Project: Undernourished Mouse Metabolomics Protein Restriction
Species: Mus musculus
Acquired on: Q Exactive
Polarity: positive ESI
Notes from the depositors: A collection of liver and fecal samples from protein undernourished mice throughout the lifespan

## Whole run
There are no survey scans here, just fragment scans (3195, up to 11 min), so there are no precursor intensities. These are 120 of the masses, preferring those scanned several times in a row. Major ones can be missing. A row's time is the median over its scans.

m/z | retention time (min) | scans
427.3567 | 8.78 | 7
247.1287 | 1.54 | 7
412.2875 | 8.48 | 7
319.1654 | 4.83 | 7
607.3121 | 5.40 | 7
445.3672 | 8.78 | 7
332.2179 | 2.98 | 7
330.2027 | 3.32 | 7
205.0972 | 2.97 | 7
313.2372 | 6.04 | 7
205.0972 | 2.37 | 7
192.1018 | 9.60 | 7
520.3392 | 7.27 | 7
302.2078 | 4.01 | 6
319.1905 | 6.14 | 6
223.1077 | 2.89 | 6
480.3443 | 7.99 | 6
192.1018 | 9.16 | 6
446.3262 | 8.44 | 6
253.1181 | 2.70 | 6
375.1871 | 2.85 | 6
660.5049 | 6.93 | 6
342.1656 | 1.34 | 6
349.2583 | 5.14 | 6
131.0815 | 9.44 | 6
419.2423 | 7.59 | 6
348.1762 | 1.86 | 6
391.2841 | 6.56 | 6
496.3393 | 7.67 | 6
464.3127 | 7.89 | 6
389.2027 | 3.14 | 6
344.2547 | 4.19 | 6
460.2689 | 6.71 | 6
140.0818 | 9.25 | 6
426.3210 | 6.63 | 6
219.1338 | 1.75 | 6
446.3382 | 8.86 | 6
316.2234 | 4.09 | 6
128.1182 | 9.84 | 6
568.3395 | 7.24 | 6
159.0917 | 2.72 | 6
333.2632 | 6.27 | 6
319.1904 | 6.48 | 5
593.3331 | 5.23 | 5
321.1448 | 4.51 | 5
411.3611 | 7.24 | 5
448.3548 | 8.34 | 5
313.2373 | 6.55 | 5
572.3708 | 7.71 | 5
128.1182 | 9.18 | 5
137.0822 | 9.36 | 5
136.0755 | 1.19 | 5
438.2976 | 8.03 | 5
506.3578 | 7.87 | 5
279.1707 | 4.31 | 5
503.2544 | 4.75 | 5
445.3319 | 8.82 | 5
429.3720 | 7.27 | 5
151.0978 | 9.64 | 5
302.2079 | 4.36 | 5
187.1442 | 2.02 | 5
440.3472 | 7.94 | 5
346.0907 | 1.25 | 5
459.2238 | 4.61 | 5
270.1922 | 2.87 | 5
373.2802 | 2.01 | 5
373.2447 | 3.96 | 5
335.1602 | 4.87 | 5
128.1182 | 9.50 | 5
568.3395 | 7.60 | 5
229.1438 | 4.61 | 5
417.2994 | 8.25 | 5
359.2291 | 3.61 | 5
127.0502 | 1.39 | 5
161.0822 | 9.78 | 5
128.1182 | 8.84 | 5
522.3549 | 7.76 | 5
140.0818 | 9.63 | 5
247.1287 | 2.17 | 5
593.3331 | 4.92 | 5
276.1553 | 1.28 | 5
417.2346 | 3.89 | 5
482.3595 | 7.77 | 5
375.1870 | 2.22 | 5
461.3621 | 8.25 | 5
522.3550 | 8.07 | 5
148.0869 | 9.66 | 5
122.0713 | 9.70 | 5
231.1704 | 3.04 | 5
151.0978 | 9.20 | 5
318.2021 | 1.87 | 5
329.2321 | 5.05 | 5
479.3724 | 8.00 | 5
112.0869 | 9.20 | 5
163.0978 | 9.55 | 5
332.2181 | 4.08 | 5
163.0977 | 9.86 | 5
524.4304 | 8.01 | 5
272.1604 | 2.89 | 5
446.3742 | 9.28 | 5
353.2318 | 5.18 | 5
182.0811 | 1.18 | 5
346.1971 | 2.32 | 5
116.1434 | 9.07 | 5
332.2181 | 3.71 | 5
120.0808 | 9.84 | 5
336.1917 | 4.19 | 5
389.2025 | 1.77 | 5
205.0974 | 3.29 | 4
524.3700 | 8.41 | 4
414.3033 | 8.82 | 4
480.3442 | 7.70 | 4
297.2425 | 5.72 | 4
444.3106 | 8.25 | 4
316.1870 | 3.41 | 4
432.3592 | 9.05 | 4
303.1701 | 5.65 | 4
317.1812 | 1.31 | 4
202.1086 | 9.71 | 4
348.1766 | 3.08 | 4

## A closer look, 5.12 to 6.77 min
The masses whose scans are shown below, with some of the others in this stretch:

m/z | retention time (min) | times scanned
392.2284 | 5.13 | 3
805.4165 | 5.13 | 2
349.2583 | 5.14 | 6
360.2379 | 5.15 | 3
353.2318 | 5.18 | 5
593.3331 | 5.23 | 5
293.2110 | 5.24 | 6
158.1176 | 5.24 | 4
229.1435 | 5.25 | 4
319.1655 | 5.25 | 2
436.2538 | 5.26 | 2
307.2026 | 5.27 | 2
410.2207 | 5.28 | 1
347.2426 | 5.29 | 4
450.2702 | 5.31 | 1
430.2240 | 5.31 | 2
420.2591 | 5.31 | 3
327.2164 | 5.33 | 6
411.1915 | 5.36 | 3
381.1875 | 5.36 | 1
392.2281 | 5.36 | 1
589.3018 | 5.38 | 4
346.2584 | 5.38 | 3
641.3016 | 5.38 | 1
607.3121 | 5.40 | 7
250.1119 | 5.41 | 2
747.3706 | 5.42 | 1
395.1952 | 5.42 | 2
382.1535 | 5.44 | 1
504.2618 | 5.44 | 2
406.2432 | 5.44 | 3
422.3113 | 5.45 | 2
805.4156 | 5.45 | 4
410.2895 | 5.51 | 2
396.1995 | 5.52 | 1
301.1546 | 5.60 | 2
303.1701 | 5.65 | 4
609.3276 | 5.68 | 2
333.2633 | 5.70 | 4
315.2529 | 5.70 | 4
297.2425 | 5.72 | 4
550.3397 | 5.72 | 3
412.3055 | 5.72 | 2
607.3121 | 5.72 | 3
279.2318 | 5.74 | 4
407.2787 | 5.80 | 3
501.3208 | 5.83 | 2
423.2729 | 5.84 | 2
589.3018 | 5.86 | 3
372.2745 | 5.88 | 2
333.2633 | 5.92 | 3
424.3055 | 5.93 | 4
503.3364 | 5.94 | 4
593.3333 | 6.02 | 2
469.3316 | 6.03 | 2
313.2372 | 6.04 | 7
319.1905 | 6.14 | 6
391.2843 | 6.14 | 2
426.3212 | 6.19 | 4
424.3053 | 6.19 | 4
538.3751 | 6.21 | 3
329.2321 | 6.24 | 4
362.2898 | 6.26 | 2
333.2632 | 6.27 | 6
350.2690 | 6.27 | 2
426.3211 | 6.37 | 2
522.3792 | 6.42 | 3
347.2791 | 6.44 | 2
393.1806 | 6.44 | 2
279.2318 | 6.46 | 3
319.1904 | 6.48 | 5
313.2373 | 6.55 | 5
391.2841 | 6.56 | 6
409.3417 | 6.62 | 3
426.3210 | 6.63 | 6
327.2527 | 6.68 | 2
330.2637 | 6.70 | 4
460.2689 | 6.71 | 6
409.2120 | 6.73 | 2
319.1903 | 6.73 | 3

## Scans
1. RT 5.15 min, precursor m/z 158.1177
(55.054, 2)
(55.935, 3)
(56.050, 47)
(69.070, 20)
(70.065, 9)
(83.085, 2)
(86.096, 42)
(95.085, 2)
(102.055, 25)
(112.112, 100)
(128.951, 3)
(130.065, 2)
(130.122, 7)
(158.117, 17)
Likely formula C8H15NO2 ([M+H]+, ion C8H16NO2+).
Possible structures for C8H15NO2 [M+H]+ (probability): 2-(ethenylamino)-4-methylpentanoic acid, C=CNC(CC(C)C)C(=O)O: 0.13 | 2-methyl-4-(2-methylpropyl)-1,3-oxazolidin-5-one, CC(C)CC1NC(C)OC1=O: 0.04 | something else: 0.83
Fragment ions: m/z 56.050 C3H6N+ | m/z 69.070 C5H9+ loss of C3H7NO2 | m/z 70.065 C4H8N+ loss of C4H8O2 | m/z 86.096 C5H12N+ loss of C3H4O2 | m/z 102.055 C4H8NO2+ loss of C4H8 | m/z 112.112 C7H14N+ loss of CH2O2 | m/z 130.122 C7H16NO+ loss of CO | m/z 158.117 C8H16NO2+ (precursor)

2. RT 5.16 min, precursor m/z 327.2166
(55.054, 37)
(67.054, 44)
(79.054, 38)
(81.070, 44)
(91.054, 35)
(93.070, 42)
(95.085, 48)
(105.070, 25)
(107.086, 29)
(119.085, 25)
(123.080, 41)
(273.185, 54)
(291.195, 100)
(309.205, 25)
Composition C18H31O5+; not identified further.
Fragment ions: m/z 55.054 C4H7+ | m/z 67.054 C5H7+ | m/z 79.054 C6H7+ | m/z 81.070 C6H9+ | m/z 91.054 C7H7+ | m/z 93.070 C7H9+ | m/z 95.085 C7H11+ | m/z 105.070 C8H9+ | m/z 107.086 C8H11+ | m/z 119.085 C9H11+ | m/z 123.080 C8H11O+ | m/z 273.185 C18H25O2+ loss of 3 H2O | m/z 291.195 C18H27O3+ loss of 2 H2O | m/z 309.205 C18H29O4+ loss of H2O

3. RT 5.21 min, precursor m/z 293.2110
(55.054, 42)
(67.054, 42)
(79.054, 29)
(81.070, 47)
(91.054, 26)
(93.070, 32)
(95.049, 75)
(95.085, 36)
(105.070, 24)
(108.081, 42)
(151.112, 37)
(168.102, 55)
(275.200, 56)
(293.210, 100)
Composition C18H29O3+; not identified further. Class: Fatty Acyls.
Fragment ions: m/z 55.054 C4H7+ | m/z 67.054 C5H7+ | m/z 79.054 C6H7+ | m/z 81.070 C6H9+ | m/z 91.054 C7H7+ | m/z 93.070 C7H9+ | m/z 95.049 C6H7O+ | m/z 95.085 C7H11+ | m/z 105.070 C8H9+ | m/z 151.112 C10H15O+ | m/z 275.200 C18H27O2+ loss of H2O | m/z 293.210 C18H29O3+ (precursor)

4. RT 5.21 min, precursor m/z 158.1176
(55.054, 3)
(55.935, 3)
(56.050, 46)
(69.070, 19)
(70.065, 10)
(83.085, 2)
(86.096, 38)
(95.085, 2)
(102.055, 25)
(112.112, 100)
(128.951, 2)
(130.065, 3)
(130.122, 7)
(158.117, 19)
Likely formula C8H15NO2 ([M+H]+, ion C8H16NO2+).
Possible structures for C8H15NO2 [M+H]+ (probability): 2-(ethenylamino)-4-methylpentanoic acid, C=CNC(CC(C)C)C(=O)O: 0.13 | 2-methyl-4-(2-methylpropyl)-1,3-oxazolidin-5-one, CC(C)CC1NC(C)OC1=O: 0.04 | something else: 0.83
Fragment ions: m/z 56.050 C3H6N+ | m/z 69.070 C5H9+ loss of C3H7NO2 | m/z 70.065 C4H8N+ loss of C4H8O2 | m/z 86.096 C5H12N+ loss of C3H4O2 | m/z 102.055 C4H8NO2+ loss of C4H8 | m/z 112.112 C7H14N+ loss of CH2O2 | m/z 130.122 C7H16NO+ loss of CO | m/z 158.117 C8H16NO2+ (precursor)

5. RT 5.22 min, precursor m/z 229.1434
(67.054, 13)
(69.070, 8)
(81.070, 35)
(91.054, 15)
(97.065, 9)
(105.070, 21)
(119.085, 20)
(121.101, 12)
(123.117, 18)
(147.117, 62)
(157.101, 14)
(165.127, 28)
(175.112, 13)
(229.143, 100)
Lipid FA 12:2;O2 (C12H20O4, [M+H]+), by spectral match.
Fragment ions: m/z 67.054 C5H7+ | m/z 69.070 C5H9+ | m/z 81.070 C6H9+ | m/z 91.054 C7H7+ | m/z 97.065 C6H9O+ | m/z 105.070 C8H9+ | m/z 119.085 C9H11+ | m/z 121.101 C9H13+ | m/z 123.117 C9H15+ | m/z 147.117 C11H15+ | m/z 157.101 C12H13+ | m/z 165.127 C11H17O+ loss of CH2O2 + H2O | m/z 175.112 C12H15O+ loss of 3 H2O | m/z 229.143 C12H21O4+ (precursor)

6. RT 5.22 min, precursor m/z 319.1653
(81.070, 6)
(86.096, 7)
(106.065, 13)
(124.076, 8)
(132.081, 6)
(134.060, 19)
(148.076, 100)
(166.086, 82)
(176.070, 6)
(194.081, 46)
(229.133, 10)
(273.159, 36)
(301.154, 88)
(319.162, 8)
Likely formula C17H22N2O4 ([M+H]+, ion C17H23N2O4+).
Fragment ions: m/z 81.070 C6H9+ | m/z 86.096 C5H12N+ | m/z 106.065 C7H8N+ | m/z 124.076 C7H10NO+ | m/z 132.081 C9H10N+ | m/z 134.060 C8H8NO+ | m/z 148.076 C9H10NO+ | m/z 166.086 C9H12NO2+ | m/z 176.070 C10H10NO2+ | m/z 194.081 C10H12NO3+ | m/z 229.133 C14H17N2O+ loss of C3H6O3 | m/z 273.159 C16H21N2O2+ loss of CH2O2 | m/z 301.154 C17H21N2O3+ loss of H2O | m/z 319.162 C17H23N2O4+ (precursor)

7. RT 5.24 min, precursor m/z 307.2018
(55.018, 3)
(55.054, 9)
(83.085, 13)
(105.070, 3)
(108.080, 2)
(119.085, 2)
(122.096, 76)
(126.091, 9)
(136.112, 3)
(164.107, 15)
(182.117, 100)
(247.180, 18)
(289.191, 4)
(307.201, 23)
Tentative composition C17H27N2O3+.
Fragment ions: m/z 55.054 C4H7+ | m/z 83.085 C6H11+ | m/z 122.096 C8H12N+ | m/z 126.091 C7H12NO+ | m/z 164.107 C10H14NO+ | m/z 182.117 C10H16NO2+ | m/z 247.180 C15H23N2O+ loss of C2H4O2 | m/z 307.201 C17H27N2O3+ (precursor)

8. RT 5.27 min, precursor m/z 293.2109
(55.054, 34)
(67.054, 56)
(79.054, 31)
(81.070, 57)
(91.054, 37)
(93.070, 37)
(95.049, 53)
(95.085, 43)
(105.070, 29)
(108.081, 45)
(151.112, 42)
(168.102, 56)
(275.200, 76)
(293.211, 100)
Composition C18H29O3+; not identified further. Class: Fatty Acyls.
Fragment ions: m/z 55.054 C4H7+ | m/z 67.054 C5H7+ | m/z 79.054 C6H7+ | m/z 81.070 C6H9+ | m/z 91.054 C7H7+ | m/z 93.070 C7H9+ | m/z 95.049 C6H7O+ | m/z 95.085 C7H11+ | m/z 105.070 C8H9+ | m/z 151.112 C10H15O+ | m/z 275.200 C18H27O2+ loss of H2O | m/z 293.211 C18H29O3+ (precursor)

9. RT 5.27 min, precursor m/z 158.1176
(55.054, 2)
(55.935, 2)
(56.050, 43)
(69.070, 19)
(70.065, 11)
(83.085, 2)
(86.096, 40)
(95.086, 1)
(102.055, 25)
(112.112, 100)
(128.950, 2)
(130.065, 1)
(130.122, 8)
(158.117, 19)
Likely formula C8H15NO2 ([M+H]+, ion C8H16NO2+).
Possible structures for C8H15NO2 [M+H]+ (probability): 2-(ethenylamino)-4-methylpentanoic acid, C=CNC(CC(C)C)C(=O)O: 0.13 | 2-methyl-4-(2-methylpropyl)-1,3-oxazolidin-5-one, CC(C)CC1NC(C)OC1=O: 0.04 | something else: 0.83
Fragment ions: m/z 56.050 C3H6N+ | m/z 69.070 C5H9+ loss of C3H7NO2 | m/z 70.065 C4H8N+ loss of C4H8O2 | m/z 86.096 C5H12N+ loss of C3H4O2 | m/z 102.055 C4H8NO2+ loss of C4H8 | m/z 112.112 C7H14N+ loss of CH2O2 | m/z 130.122 C7H16NO+ loss of CO | m/z 158.117 C8H16NO2+ (precursor)

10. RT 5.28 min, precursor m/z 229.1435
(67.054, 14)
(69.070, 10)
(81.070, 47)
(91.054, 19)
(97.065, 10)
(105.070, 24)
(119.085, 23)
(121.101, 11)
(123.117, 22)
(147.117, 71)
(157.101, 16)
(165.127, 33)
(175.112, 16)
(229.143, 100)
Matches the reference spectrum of FA 12:2;O2: C12H20O4, ion [M+H]+.
Fragment ions: m/z 67.054 C5H7+ | m/z 69.070 C5H9+ | m/z 81.070 C6H9+ | m/z 91.054 C7H7+ | m/z 97.065 C6H9O+ | m/z 105.070 C8H9+ | m/z 119.085 C9H11+ | m/z 121.101 C9H13+ | m/z 123.117 C9H15+ | m/z 147.117 C11H15+ | m/z 157.101 C12H13+ | m/z 165.127 C11H17O+ loss of CH2O2 + H2O | m/z 175.112 C12H15O+ loss of 3 H2O | m/z 229.143 C12H21O4+ (precursor)

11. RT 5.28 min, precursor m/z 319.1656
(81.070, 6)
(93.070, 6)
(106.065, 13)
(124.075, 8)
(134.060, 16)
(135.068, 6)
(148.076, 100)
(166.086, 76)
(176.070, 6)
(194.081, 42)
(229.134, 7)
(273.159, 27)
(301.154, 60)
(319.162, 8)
Likely formula C17H22N2O4 ([M+H]+, ion C17H23N2O4+).
Fragment ions: m/z 81.070 C6H9+ | m/z 93.070 C7H9+ | m/z 106.065 C7H8N+ | m/z 124.075 C7H10NO+ | m/z 134.060 C8H8NO+ | m/z 148.076 C9H10NO+ | m/z 166.086 C9H12NO2+ | m/z 176.070 C10H10NO2+ | m/z 194.081 C10H12NO3+ | m/z 229.134 C14H17N2O+ loss of C3H6O3 | m/z 273.159 C16H21N2O2+ loss of CH2O2 | m/z 301.154 C17H21N2O3+ loss of H2O | m/z 319.162 C17H23N2O4+ (precursor)

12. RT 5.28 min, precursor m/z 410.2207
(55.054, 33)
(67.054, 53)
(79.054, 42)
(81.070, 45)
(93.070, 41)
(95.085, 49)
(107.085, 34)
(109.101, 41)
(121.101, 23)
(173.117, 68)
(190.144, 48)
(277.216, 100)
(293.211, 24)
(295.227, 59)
Composition C18H36NO7S+; not identified further.
Fragment ions: m/z 55.054 C4H7+ | m/z 67.054 C5H7+ | m/z 79.054 C6H7+ | m/z 81.070 C6H9+ | m/z 93.070 C7H9+ | m/z 95.085 C7H11+ | m/z 107.085 C8H11+ | m/z 109.101 C8H13+ | m/z 121.101 C9H13+ | m/z 173.117 C9H17O3+ | m/z 190.144 C9H20NO3+

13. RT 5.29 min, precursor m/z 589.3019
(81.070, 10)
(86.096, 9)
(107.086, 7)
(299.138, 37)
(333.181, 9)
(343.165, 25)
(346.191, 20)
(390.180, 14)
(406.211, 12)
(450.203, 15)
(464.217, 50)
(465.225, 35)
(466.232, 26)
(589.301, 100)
Likely formula C33H40N4O6 ([M+H]+, ion C33H41N4O6+). Class: Tetrapyrroles and derivatives.
Possible structures for C33H40N4O6 [M+H]+ (probability): CC=C1C(=Cc2[nH]c(C=C3N=C(CC4NC(=O)C(CC)=C4C)C(C)=C3CCC(=O)O)c(CCC(=O)O)c2C)NC(=O)C1C (in silico): 0.12 | something else: 0.88
Fragment ions: m/z 81.070 C6H9+ | m/z 86.096 C5H12N+ | m/z 107.086 C8H11+ | m/z 299.138 C17H19N2O3+ | m/z 333.181 C18H25N2O4+ | m/z 343.165 C19H23N2O4+ | m/z 346.191 C22H24N3O+ | m/z 390.180 C23H24N3O3+ | m/z 406.211 C24H28N3O3+ | m/z 464.217 C26H30N3O5+ | m/z 466.232 C26H32N3O5+ | m/z 589.301 C33H41N4O6+ (precursor)

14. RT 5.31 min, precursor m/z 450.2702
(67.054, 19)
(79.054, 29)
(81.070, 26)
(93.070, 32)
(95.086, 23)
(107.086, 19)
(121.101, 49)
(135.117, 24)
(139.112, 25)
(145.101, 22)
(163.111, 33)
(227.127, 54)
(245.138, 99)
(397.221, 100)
Likely formula C21H36O9 ([M+NH4]+, ion C21H40NO9+).
Fragment ions: m/z 67.054 C5H7+ | m/z 79.054 C6H7+ | m/z 81.070 C6H9+ | m/z 93.070 C7H9+ | m/z 95.086 C7H11+ | m/z 107.086 C8H11+ | m/z 121.101 C9H13+ | m/z 135.117 C10H15+ | m/z 139.112 C9H15O+ | m/z 145.101 C11H13+ | m/z 163.111 C11H15O+ | m/z 227.127 C12H19O4+ | m/z 245.138 C12H21O5+ | m/z 397.221 C21H33O7+ loss of 2 H2O + NH3

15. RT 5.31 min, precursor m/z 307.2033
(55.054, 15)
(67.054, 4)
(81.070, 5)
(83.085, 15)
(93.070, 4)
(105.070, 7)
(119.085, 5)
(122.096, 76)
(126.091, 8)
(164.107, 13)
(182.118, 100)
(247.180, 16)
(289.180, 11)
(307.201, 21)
Small ions: 164.107 C10H14NO+, 122.096 C8H12N+, 119.085 C9H11+, 105.070 C8H9+, 83.085 C6H11+, 55.054 C4H7+.

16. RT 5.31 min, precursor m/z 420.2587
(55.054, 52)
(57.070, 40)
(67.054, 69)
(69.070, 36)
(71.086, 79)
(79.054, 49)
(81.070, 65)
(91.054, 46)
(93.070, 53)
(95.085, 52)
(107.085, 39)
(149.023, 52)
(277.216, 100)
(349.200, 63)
Likely formula C20H34O8 ([M+NH4]+, ion C20H38NO8+).
Possible structures for C20H34O8 [M+NH4]+ (probability): 5S-HETE di-endoperoxide, CCCCCC(O)CCC1OOC(C=CC(O)CCCC(=O)O)C2CC1OO2: 0.15 | something else: 0.85
Fragment ions: m/z 55.054 C4H7+ | m/z 57.070 C4H9+ | m/z 67.054 C5H7+ | m/z 69.070 C5H9+ | m/z 71.086 C5H11+ | m/z 79.054 C6H7+ | m/z 81.070 C6H9+ | m/z 91.054 C7H7+ | m/z 93.070 C7H9+ | m/z 95.085 C7H11+ | m/z 107.085 C8H11+ | m/z 149.023 C8H5O3+ | m/z 277.216 C18H29O2+ | m/z 349.200 C20H29O5+

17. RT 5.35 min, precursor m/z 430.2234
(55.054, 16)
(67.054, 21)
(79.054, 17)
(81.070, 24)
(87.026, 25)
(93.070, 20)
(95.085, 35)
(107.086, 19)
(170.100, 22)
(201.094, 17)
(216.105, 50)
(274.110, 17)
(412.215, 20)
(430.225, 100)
Tentative composition C21H36NO6S+. This scan alone may not settle the call.
Fragment ions: m/z 55.054 C4H7+ | m/z 67.054 C5H7+ | m/z 79.054 C6H7+ | m/z 81.070 C6H9+ | m/z 87.026 C4H7S+ | m/z 93.070 C7H9+ | m/z 95.085 C7H11+ | m/z 107.086 C8H11+ | m/z 170.100 C9H16NS+ | m/z 201.094 C10H17O2S+ | m/z 216.105 C10H18NO2S+ | m/z 274.110 C12H20NO4S+ | m/z 412.215 C21H34NO5S+ loss of H2O | m/z 430.225 C21H36NO6S+ (precursor)

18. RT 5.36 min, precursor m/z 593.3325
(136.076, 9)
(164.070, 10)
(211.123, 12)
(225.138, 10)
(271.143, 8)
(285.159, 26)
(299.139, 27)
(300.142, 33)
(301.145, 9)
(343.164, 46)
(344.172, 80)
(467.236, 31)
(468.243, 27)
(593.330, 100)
Likely formula C33H44N4O6 ([M+H]+, ion C33H45N4O6+).
Possible structures for C33H44N4O6 [M+H]+ (probability): Urobilinogen, CCC1=C(C)C(Cc2[nH]c(Cc3[nH]c(CC4NC(=O)C(C)=C4CC)c(C)c3CCC(=O)O)c(CCC(=O)O)c2C)NC1=O: 0.51 | CCC=C(C)C(Cc1[nH]c(C=C2N=C(CC3NC(=O)C(C)=C3CC)C(C)=C2CCC(=O)O)c(CCC(=O)O)c1C)NC=O: 0.09 | something else: 0.40
Fragment ions: m/z 136.076 C8H10NO+ | m/z 164.070 C9H10NO2+ | m/z 211.123 C14H15N2+ | m/z 225.138 C15H17N2+ | m/z 271.143 C16H19N2O2+ | m/z 285.159 C17H21N2O2+ | m/z 299.139 C17H19N2O3+ | m/z 300.142 C12H20N4O5+• | m/z 343.164 C19H23N2O4+ | m/z 344.172 C19H24N2O4+• | m/z 593.330 C33H45N4O6+ (precursor)

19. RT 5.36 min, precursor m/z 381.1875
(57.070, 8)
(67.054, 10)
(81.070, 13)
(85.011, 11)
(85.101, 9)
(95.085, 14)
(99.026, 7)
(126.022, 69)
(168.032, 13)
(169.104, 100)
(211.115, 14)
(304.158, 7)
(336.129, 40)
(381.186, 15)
Tentative composition C18H30NaO7+. This ion alone may not settle the call. Much of the strong signal is not assigned to this ion.

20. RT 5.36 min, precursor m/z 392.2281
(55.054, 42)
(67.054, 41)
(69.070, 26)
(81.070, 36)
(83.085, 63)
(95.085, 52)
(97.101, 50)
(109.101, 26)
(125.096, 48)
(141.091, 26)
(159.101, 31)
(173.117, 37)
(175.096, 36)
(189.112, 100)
Tentatively 9-(8-carboxyoctanoylperoxy)-9-oxononanoic acid, O=C(O)CCCCCCCC(=O)OOC(=O)CCCCCCCC(=O)O (C18H30O8, [M+NH4]+).
Possible structures for C18H30O8 [M+NH4]+ (probability): 9-(8-carboxyoctanoylperoxy)-9-oxononanoic acid, O=C(O)CCCCCCCC(=O)OOC(=O)CCCCCCCC(=O)O: 0.57 | something else: 0.43
Fragment ions: m/z 55.054 C4H7+ | m/z 67.054 C5H7+ | m/z 69.070 C5H9+ | m/z 81.070 C6H9+ | m/z 83.085 C6H11+ | m/z 95.085 C7H11+ | m/z 97.101 C7H13+ | m/z 109.101 C8H13+ | m/z 125.096 C8H13O+ | m/z 141.091 C8H13O2+ | m/z 159.101 C8H15O3+ | m/z 173.117 C9H17O3+ | m/z 175.096 C8H15O4+ | m/z 189.112 C9H17O4+

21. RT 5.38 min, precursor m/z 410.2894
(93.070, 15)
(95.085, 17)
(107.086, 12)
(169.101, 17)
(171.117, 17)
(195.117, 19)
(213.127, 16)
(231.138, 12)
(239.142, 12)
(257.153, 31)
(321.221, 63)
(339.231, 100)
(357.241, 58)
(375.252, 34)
Tentative composition C23H40NO5+. Class: Steroids and steroid derivatives.
Possible structures for C23H36O5 [M+NH4]+ (probability): CC(CC(=O)O)C1CCC2C3C(=O)CC4CC(O)CCC4(C)C3CC(O)C12C: 0.37 | 20,22-dihydrodigoxigenin, CC12CCC(O)CC1CCC1C2CC(O)C2(C)C(C3COC(=O)C3)CCC12O: 0.12 | CC12CCC(=O)CC1CC(O)C1C2CC(O)C2(C)C(CCCC(=O)O)CCC12: 0.05 | CC(CCC(=O)O)C1CCC2C3C(O)CC4CC(O)CCC4(C)C3CC3OC312: 0.05 | something else: 0.41
Fragment ions: m/z 93.070 C7H9+ | m/z 95.085 C7H11+ | m/z 107.086 C8H11+ | m/z 169.101 C13H13+ | m/z 171.117 C13H15+ | m/z 195.117 C15H15+ | m/z 213.127 C15H17O+ | m/z 321.221 C23H29O+ | m/z 339.231 C23H31O2+ | m/z 357.241 C23H33O3+ loss of 2 H2O + NH3 | m/z 375.252 C23H35O4+ loss of H2O + NH3

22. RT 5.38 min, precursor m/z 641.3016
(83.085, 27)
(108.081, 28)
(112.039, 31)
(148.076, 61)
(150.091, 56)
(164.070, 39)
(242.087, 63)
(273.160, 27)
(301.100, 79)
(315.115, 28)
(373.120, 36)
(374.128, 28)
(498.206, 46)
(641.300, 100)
Tentative composition C33H45N4O7S+. This scan alone may not settle the call.
Possible structures for C33H44N4O7S [M+H]+ (probability): CCC1=C(C)C(=O)NC1Cc1[nH]c(Cc2[nH]c(CC3NC4(OO4)C(CCS)=C3C)c(C)c2CCC(=O)O)c(CCC(=O)O)c1C: 0.06 | C=CC1=C(O)NC(CC2NC(=Cc3[nH]c(C=C4NC(=O)C(C)C4C(C)S)c(C)c3CCC(=O)O)C(CCC(=O)O)=C2CO)C1C: 0.04 | something else: 0.90
Fragment ions: m/z 83.085 C6H11+ | m/z 108.081 C7H10N+ | m/z 112.039 C5H6NO2+ | m/z 148.076 C9H10NO+ | m/z 150.091 C9H12NO+ | m/z 164.070 C9H10NO2+ | m/z 242.087 C14H14N2S+• | m/z 273.160 C16H21N2O2+ | m/z 315.115 C17H19N2O2S+ | m/z 373.120 C19H21N2O4S+ | m/z 374.128 C16H24NO7S+ | m/z 498.206 C26H32N3O5S+ | m/z 641.300 C33H45N4O7S+ (precursor)

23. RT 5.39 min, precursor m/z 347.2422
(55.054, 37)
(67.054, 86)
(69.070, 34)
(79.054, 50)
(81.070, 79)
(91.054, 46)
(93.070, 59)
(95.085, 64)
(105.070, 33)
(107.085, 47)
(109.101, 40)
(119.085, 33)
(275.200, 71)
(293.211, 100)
A weak lead: FA 18:1;O4, C18H34O6, [M+H]+.
Fragment ions: m/z 55.054 C4H7+ | m/z 67.054 C5H7+ | m/z 69.070 C5H9+ | m/z 79.054 C6H7+ | m/z 81.070 C6H9+ | m/z 91.054 C7H7+ | m/z 93.070 C7H9+ | m/z 95.085 C7H11+ | m/z 105.070 C8H9+ | m/z 107.085 C8H11+ | m/z 109.101 C8H13+ | m/z 119.085 C9H11+ | m/z 275.200 C18H27O2+ | m/z 293.211 C18H29O3+ loss of 3 H2O

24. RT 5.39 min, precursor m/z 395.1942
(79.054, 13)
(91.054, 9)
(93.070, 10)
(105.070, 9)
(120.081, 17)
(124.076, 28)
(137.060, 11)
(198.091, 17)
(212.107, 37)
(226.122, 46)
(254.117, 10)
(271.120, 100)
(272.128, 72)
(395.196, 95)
Candidate ion formulas, none certain: C21H28N2NaO4+, score 0.09. Small ions: 137.060 C8H9O2+, 124.076 C7H10NO+, 120.081 C8H10N+, 105.070 C8H9+, 93.070 C7H9+, 91.054 C7H7+, 79.054 C6H7+. Often a marker: 120.081 (phenylalanine immonium); isomers are possible.

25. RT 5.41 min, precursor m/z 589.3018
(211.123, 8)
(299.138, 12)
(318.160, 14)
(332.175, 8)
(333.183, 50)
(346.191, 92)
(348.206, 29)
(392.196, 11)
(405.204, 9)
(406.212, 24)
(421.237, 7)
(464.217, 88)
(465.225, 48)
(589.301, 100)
Likely formula C33H40N4O6 ([M+H]+, ion C33H41N4O6+). Class: Tetrapyrroles and derivatives.
Possible structures for C33H40N4O6 [M+H]+ (probability): CC=C1C(=CC2=NC(=Cc3[nH]c(CC4NC(=O)C(CC)=C4C)c(C)c3CCC(=O)O)C(CCC(=O)O)=C2C)NC(=O)C1C (in silico): 0.10 | something else: 0.90
Fragment ions: m/z 211.123 C14H15N2+ | m/z 299.138 C17H19N2O3+ | m/z 318.160 C20H20N3O+ | m/z 332.175 C21H22N3O+ | m/z 333.183 C21H23N3O+• | m/z 346.191 C22H24N3O+ | m/z 348.206 C22H26N3O+ | m/z 392.196 C23H26N3O3+ | m/z 406.212 C24H28N3O3+ | m/z 464.217 C26H30N3O5+ | m/z 465.225 C26H31N3O5+• | m/z 589.301 C33H41N4O6+ (precursor)

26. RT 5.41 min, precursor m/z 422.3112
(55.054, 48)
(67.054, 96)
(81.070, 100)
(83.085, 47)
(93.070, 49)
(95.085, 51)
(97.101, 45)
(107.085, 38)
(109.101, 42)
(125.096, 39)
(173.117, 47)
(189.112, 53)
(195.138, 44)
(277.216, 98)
Probably MG 18:1;O3, C21H40O7, as [M+NH4]+.
Fragment ions: m/z 55.054 C4H7+ | m/z 67.054 C5H7+ | m/z 81.070 C6H9+ | m/z 83.085 C6H11+ | m/z 93.070 C7H9+ | m/z 95.085 C7H11+ | m/z 97.101 C7H13+ | m/z 107.085 C8H11+ | m/z 109.101 C8H13+ | m/z 125.096 C8H13O+ | m/z 173.117 C9H17O3+ | m/z 189.112 C9H17O4+ | m/z 195.138 C12H19O2+ | m/z 277.216 C18H29O2+

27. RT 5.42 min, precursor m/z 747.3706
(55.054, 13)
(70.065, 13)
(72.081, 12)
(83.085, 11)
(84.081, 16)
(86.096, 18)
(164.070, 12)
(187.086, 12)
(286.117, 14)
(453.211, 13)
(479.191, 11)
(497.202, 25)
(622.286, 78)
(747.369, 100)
Small ions: 86.096 C5H12N+, 84.081 C5H10N+, 83.085 C6H11+, 72.081 C4H10N+, 70.065 C4H8N+, 55.054 C4H7+. Often a marker: 86.096 (leucine or isoleucine immonium), 84.081 (lysine or pipecolate immonium), 70.065 (proline immonium); isomers are possible.

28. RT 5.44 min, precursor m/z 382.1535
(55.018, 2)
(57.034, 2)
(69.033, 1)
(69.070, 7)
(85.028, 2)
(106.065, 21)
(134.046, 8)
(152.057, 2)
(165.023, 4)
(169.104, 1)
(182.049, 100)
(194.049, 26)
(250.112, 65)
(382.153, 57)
[M+H]+ of C16H23N5O4S, probably CSc1nc(NCC=C(C)C)c2ncn(C3OC(CO)C(O)C3O)c2n1. Class: Purine nucleosides.
Possible structures for C16H23N5O4S [M+H]+ (probability): CSc1nc(NCC=C(C)C)c2ncn(C3OC(CO)C(O)C3O)c2n1: 0.78 | something else: 0.22
Fragment ions: m/z 69.070 C5H9+ (piece *CC=C(C)C) | m/z 106.065 C7H8N+ | m/z 134.046 C5H4N5+ | m/z 182.049 C6H8N5S+ | m/z 194.049 C7H8N5S+ | m/z 250.112 C11H16N5S+ (piece *n1cnc2c(NCC=C(C)C)nc(SC)nc21) | m/z 382.153 C16H24N5O4S+ (precursor)

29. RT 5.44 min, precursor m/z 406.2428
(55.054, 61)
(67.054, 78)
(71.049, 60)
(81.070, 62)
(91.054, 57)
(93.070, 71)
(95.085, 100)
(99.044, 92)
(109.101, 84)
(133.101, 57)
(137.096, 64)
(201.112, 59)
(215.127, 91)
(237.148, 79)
Likely formula C19H32O8 ([M+NH4]+, ion C19H36NO8+).
Fragment ions: m/z 55.054 C4H7+ | m/z 67.054 C5H7+ | m/z 71.049 C4H7O+ | m/z 81.070 C6H9+ | m/z 91.054 C7H7+ | m/z 93.070 C7H9+ | m/z 95.085 C7H11+ | m/z 99.044 C5H7O2+ | m/z 109.101 C8H13+ | m/z 133.101 C10H13+ | m/z 137.096 C9H13O+ | m/z 201.112 C10H17O4+ | m/z 215.127 C11H19O4+

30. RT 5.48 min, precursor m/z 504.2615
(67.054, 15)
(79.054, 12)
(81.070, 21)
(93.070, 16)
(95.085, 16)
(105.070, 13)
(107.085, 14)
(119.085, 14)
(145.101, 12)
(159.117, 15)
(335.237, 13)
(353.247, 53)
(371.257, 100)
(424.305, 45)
Composition C24H42NO8S+; not identified further. Class: Steroids and steroid derivatives.
Fragment ions: m/z 67.054 C5H7+ | m/z 79.054 C6H7+ | m/z 81.070 C6H9+ | m/z 93.070 C7H9+ | m/z 95.085 C7H11+ | m/z 105.070 C8H9+ | m/z 107.085 C8H11+ | m/z 119.085 C9H11+ | m/z 145.101 C11H13+ | m/z 159.117 C12H15+ | m/z 424.305 C24H42NO5+ loss of SO3

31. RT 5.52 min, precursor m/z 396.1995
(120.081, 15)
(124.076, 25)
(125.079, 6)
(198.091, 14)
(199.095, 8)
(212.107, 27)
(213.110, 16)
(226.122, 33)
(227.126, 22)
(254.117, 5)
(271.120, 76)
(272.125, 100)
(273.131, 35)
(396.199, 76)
Tentative composition C23H27N2O4+. The selected precursor is its M+1 isotope peak.

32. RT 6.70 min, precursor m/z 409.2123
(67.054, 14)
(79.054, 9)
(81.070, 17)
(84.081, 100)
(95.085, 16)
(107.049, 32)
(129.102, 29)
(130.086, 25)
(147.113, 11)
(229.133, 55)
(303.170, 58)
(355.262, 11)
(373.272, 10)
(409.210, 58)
Tentative composition C24H29N2O4+.
Fragment ions: m/z 67.054 C5H7+ | m/z 79.054 C6H7+ | m/z 81.070 C6H9+ | m/z 84.081 C5H10N+ | m/z 95.085 C7H11+ | m/z 107.049 C7H7O+ | m/z 129.102 C6H13N2O+ | m/z 130.086 C6H12NO2+ | m/z 147.113 C6H15N2O2+ | m/z 229.133 C14H17N2O+ | m/z 303.170 C17H23N2O3+ | m/z 409.210 C24H29N2O4+ (precursor)

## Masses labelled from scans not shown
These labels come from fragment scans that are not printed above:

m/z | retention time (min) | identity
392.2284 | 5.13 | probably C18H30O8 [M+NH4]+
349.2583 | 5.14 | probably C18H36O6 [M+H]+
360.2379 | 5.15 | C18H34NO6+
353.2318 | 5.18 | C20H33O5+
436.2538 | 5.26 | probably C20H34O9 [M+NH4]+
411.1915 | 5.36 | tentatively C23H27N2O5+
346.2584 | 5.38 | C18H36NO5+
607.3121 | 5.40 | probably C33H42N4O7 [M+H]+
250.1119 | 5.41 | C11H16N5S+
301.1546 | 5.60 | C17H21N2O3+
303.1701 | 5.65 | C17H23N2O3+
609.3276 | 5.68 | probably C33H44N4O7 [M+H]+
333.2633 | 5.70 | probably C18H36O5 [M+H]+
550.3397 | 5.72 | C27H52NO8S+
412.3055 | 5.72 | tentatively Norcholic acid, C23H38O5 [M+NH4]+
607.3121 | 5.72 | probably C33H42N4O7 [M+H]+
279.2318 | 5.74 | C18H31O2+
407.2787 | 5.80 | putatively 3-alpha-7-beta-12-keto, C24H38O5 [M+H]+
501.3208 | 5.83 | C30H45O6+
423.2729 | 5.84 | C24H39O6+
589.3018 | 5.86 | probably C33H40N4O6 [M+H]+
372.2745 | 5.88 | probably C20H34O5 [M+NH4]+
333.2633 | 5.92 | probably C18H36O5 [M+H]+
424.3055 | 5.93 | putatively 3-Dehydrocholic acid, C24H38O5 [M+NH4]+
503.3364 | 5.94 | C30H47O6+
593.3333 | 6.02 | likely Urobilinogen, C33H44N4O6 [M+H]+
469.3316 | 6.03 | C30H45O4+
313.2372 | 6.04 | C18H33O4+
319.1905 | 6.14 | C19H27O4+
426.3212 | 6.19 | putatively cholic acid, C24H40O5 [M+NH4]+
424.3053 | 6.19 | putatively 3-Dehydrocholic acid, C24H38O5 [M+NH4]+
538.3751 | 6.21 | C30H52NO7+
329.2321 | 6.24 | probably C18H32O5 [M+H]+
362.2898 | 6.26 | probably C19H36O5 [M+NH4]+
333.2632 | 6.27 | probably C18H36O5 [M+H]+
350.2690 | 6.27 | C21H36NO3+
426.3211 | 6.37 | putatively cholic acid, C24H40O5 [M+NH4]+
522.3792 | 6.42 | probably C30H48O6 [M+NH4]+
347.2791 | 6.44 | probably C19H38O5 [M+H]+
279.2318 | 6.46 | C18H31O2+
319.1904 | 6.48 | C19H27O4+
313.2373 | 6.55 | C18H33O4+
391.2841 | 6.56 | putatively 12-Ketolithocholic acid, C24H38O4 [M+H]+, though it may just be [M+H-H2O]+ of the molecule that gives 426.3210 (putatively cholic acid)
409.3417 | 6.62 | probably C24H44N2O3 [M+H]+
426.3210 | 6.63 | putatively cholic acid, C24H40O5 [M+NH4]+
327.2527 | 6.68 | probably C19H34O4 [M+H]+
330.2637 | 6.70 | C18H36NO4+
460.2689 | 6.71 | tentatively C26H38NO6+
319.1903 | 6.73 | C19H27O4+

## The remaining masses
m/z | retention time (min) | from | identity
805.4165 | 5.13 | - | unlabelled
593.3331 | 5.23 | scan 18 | probably C33H44N4O6 [M+H]+
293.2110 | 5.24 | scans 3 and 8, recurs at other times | C18H29O3+ (perhaps background, or a peak's tail)
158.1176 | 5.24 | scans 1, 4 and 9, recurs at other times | probably C8H15NO2 [M+H]+ (perhaps background, or a peak's tail)
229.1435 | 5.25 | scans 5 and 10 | putatively FA 12:2;O2, C12H20O4 [M+H]+
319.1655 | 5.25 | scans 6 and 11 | probably C17H22N2O4 [M+H]+
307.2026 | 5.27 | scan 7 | tentatively C17H27N2O3+
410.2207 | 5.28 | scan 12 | C18H36NO7S+
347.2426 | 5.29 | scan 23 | tentatively FA 18:1;O4, C18H34O6 [M+H]+
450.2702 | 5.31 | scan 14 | probably C21H36O9 [M+NH4]+
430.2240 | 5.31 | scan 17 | tentatively C21H36NO6S+
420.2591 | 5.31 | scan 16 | probably C20H34O8 [M+NH4]+
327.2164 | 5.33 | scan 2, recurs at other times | C18H31O5+ (perhaps background, or a peak's tail)
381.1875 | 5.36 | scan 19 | tentatively C18H30NaO7+ (the spectrum may be mixed)
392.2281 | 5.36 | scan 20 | tentatively 9-(8-carboxyoctanoylperoxy)-9-oxononanoic acid, C18H30O8 [M+NH4]+
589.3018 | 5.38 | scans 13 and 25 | probably C33H40N4O6 [M+H]+
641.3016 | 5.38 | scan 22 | tentatively C33H45N4O7S+
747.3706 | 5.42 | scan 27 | unlabelled
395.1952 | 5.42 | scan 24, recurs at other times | unlabelled (perhaps background, or a peak's tail)
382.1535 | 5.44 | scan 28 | likely CSc1nc(NCC=C(C)C)c2ncn(C3OC(CO)C(O)C3O)c2n1, C16H23N5O4S [M+H]+
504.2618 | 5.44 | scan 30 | C24H42NO8S+
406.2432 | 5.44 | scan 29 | probably C19H32O8 [M+NH4]+
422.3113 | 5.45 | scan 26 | likely MG 18:1;O3, C21H40O7 [M+NH4]+
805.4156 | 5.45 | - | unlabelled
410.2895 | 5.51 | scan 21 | tentatively C23H40NO5+
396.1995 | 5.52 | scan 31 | perhaps an isotope peak of C23H27N2O4+
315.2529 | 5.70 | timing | probably [M+H-H2O]+ of the molecule that gives 333.2633 (C18H36O5)
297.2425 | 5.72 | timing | probably [M+H-2H2O]+ of the molecule that gives 333.2633 (C18H36O5)
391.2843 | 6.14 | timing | probably [M+H-H2O]+ of the molecule that gives 426.3212 (putatively cholic acid)
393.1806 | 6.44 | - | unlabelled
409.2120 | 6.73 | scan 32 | tentatively C24H29N2O4+

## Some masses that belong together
- At 5.70 min, 3 masses probably come from one molecule, C18H36O5: 333.2633 [M+H]+, 315.2529 [M+H-H2O]+ and 297.2425 [M+H-2H2O]+.
- At 6.19 min, 2 masses probably come from one molecule, putatively cholic acid (C24H40O5): 426.3212 [M+NH4]+ and 391.2843 [M+H-H2O]+.